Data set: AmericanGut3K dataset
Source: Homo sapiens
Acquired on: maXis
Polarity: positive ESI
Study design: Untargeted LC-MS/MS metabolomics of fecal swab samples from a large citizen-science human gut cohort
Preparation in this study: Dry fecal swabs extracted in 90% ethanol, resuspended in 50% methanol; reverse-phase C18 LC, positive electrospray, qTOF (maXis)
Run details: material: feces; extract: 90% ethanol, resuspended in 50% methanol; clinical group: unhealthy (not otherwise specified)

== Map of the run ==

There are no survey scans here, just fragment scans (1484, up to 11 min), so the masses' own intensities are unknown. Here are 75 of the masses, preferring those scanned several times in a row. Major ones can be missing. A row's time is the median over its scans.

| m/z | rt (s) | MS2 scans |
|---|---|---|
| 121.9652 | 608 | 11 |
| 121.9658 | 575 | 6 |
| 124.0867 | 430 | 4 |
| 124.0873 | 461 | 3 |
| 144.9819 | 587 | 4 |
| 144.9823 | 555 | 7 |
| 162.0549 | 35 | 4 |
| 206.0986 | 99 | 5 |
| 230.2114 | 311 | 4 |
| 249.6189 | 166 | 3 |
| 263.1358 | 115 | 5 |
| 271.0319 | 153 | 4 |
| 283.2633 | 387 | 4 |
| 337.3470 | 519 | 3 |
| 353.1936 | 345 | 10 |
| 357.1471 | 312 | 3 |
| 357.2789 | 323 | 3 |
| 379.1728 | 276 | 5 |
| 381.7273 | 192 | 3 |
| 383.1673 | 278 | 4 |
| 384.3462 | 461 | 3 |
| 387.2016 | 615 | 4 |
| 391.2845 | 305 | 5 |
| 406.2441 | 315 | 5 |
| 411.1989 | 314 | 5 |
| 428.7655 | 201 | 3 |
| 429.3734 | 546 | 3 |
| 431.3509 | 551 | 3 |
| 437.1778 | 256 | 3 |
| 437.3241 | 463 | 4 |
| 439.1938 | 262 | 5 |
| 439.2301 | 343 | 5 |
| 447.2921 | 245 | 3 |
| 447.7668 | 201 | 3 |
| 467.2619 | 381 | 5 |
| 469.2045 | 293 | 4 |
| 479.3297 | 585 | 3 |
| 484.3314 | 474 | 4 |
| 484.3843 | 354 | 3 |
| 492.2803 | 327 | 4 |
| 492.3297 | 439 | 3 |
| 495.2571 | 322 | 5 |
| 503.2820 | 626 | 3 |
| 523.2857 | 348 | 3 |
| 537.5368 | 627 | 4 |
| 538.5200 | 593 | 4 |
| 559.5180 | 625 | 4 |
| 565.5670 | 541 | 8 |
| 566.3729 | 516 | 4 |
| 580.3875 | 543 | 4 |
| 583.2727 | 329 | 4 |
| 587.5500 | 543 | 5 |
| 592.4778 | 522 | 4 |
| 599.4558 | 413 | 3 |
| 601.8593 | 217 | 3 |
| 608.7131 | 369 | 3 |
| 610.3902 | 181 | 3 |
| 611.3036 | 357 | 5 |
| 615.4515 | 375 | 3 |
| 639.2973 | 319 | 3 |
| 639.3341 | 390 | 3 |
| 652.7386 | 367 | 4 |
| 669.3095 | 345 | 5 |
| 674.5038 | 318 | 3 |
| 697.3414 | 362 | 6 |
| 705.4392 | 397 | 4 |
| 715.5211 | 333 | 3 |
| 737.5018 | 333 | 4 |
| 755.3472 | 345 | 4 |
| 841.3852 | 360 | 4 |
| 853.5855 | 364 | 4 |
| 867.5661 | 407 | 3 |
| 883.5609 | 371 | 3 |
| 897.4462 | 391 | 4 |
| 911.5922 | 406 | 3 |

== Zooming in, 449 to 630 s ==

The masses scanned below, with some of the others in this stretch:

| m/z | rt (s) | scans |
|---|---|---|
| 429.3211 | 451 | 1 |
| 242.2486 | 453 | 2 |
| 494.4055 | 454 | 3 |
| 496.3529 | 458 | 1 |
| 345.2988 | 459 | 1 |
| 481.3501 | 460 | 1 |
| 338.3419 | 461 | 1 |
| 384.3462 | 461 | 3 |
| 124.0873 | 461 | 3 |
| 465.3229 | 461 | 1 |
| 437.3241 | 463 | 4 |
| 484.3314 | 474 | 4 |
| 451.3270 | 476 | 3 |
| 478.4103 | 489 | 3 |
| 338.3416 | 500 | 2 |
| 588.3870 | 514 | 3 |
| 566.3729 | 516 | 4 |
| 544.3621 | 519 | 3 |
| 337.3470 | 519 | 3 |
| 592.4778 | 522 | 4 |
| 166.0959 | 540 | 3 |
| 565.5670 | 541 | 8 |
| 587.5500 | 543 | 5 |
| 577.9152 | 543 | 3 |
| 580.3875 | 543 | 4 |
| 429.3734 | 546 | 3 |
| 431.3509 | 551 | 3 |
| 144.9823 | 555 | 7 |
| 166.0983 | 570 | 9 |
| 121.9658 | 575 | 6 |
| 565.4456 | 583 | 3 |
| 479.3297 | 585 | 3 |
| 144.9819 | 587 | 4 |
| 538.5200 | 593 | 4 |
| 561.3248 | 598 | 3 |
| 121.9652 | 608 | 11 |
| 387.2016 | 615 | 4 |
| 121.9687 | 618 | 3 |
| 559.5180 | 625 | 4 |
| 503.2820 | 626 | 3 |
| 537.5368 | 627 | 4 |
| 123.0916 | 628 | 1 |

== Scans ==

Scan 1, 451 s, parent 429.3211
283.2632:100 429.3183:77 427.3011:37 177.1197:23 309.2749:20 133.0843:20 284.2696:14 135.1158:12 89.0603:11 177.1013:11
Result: Tentative composition C24H45O6+.

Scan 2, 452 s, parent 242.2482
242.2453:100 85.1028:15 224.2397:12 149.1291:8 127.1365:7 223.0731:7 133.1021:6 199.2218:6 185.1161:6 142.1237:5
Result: The ion is C15H32NO+. A better scan would help confirm this.

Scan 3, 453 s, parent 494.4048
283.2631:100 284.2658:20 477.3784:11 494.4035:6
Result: The ion is C26H56NO7+. Some main peaks are unassigned, so the spectrum may be mixed.

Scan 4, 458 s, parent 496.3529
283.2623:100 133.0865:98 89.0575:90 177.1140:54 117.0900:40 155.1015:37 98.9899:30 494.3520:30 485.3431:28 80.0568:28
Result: No annotation.

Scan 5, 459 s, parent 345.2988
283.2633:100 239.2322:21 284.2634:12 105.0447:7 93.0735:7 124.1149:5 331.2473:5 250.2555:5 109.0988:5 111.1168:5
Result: [M+H]+ of C20H40O4; a weak lead is 2-(2-hydroxyethoxy)ethyl hexadecanoate, CCCCCCCCCCCCCCCC(=O)OCCOCCO or something close to it. (p = 0.66). Likely class: Fatty Acyls. A better scan would help confirm this.
Annotated peaks:
- 111.1168: C8H15+
- 283.2633: C18H35O2+ (loss of C2H6O2)

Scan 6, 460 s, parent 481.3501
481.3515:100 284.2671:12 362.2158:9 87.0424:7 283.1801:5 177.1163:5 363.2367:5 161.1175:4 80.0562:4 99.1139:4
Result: Tentative composition C26H50NaO6+. Another ion of the same compound would help confirm this.

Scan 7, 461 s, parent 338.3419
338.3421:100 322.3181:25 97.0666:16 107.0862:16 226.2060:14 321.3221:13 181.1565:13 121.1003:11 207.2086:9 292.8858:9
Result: Ion C22H44NO+, likely [M+H]+ of C22H43NO; structure open.

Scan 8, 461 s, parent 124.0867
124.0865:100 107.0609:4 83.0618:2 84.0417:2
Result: The ion is C6H10N3+. A better scan would help confirm this.

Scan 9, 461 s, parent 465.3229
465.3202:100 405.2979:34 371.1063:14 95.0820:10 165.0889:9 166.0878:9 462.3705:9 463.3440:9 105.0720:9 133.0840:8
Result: Tentative composition C27H45O6+. A better scan would help confirm this.

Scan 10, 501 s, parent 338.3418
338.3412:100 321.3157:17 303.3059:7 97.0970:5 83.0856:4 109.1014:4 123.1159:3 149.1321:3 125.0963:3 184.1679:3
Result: Ion C22H44NO+, likely [M+H]+ of C22H43NO; structure open. (p = 0.97). Likely class: Fatty Acyls.
Annotated peaks:
- 83.0856: C6H11+
- 109.1014: C8H13+
- 123.1159: C9H15+
- 125.0963: C8H13O+
- 149.1321: C11H17+
- 303.3059: C22H39+ (loss of H2O + NH3)
- 321.3157: C22H41O+ (loss of NH3)
- 338.3412: precursor

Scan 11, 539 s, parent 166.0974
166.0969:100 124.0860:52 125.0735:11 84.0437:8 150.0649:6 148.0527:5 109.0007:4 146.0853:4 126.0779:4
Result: Ion C8H12N3O+, likely [M+H]+ of C8H11N3O; structure open. (p = 0.94). Likely class: Organonitrogen compounds.
Structure candidates for C8H11N3O [M+H]+, most likely first:
- 5% N-(4,6-dimethylpyrimidin-2-yl)acetamide, CC(=O)Nc1nc(C)cc(C)n1
- 5% N-(2,5-dimethylpyrimidin-4-yl)acetamide, CC(=O)Nc1nc(C)ncc1C (in silico)
- 90% none of these
Annotated peaks:
- 84.0437: C4H6NO+ (loss of C4H6N2)
- 124.0860: C6H10N3+ (loss of C2H2O)
- 150.0649: C7H8N3O+ (loss of CH4)
- 166.0969: precursor

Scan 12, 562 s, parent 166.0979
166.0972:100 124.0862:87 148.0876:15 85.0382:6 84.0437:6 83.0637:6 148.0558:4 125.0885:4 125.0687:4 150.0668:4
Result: Ion C8H12N3O+, likely [M+H]+ of C8H11N3O; structure open. (p = 0.97). Likely class: Organonitrogen compounds.
Structure candidates for C8H11N3O [M+H]+, most likely first:
- 5% N-(4,6-dimethylpyrimidin-2-yl)acetamide, CC(=O)Nc1nc(C)cc(C)n1
- 5% N-(2,5-dimethylpyrimidin-4-yl)acetamide, CC(=O)Nc1nc(C)ncc1C (in silico)
- 90% none of these
Annotated peaks:
- 84.0437: C4H6NO+ (loss of C4H6N2)
- 124.0862: C6H10N3+ (loss of C2H2O)
- 148.0876: C8H10N3+ (loss of H2O)
- 150.0668: C7H8N3O+ (loss of CH4)
- 166.0972: precursor

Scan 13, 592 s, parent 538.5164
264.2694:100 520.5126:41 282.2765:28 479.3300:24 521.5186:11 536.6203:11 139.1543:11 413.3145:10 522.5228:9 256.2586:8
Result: Fragments are those of a ceramide. Mass fits Cer 18:1;O2/16:0, C34H67NO3, as [M+H]+.
Annotated peaks:
- 264.2694: C18H34N+

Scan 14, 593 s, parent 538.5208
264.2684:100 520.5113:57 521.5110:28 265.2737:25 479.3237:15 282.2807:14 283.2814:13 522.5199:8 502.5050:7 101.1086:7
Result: Level 3: Cer 18:1;O2/16:0 | C34H67NO3 | [M+H]+.
Annotated peaks:
- 264.2684: C18H34N+

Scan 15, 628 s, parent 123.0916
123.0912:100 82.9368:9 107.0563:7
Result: Tentative composition C7H11N2+. A better scan would help confirm this.

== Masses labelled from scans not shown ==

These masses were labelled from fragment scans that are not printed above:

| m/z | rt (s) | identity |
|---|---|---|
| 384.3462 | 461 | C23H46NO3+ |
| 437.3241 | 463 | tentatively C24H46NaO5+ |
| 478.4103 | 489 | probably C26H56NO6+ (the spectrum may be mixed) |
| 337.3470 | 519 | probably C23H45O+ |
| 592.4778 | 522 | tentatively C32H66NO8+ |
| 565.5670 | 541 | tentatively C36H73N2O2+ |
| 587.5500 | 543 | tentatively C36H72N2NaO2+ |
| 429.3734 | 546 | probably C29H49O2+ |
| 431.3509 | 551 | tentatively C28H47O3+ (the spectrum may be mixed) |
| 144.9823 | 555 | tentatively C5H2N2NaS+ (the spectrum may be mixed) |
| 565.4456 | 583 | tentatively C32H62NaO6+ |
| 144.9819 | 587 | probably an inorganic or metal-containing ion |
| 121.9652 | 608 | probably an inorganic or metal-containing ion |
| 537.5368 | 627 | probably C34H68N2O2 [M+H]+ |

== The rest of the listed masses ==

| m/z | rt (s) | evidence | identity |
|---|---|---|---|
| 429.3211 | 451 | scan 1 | tentatively C24H45O6+ |
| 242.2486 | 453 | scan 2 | probably C15H32NO+ |
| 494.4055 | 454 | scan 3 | probably C26H56NO7+ (the spectrum may be mixed) |
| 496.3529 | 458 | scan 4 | not assigned |
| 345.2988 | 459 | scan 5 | tentatively 2-(2-hydroxyethoxy)ethyl hexadecanoate or an isomer, C20H40O4 [M+H]+, usually a lab contaminant |
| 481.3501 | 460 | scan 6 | tentatively C26H50NaO6+ |
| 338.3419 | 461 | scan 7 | probably C22H43NO [M+H]+ |
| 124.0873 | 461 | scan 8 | probably C6H10N3+ |
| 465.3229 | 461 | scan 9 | tentatively C27H45O6+ |
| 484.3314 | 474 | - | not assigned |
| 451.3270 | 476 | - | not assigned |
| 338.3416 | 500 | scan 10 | probably C22H43NO [M+H]+ |
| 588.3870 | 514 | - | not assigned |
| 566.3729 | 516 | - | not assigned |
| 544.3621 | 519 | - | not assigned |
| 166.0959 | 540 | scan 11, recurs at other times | probably C8H11N3O [M+H]+ (perhaps background, or a peak's tail) |
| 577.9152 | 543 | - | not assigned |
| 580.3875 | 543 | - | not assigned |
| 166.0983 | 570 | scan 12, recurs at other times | probably C8H11N3O [M+H]+ (perhaps background, or a peak's tail) |
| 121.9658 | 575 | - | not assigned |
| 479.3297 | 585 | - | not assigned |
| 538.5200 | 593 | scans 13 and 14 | Cer 18:1;O2/16:0, C34H67NO3 [M+H]+ |
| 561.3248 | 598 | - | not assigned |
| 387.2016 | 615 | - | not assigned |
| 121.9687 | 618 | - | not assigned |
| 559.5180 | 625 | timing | probably [M+Na]+ of the molecule that gives 537.5368 (C34H68N2O2) |
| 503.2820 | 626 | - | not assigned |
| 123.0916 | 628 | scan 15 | tentatively C7H11N2+ |

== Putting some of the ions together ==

- At 627 s, 2 masses probably come from one molecule, C34H68N2O2: 537.5368 [M+H]+ and 559.5180 [M+Na]+.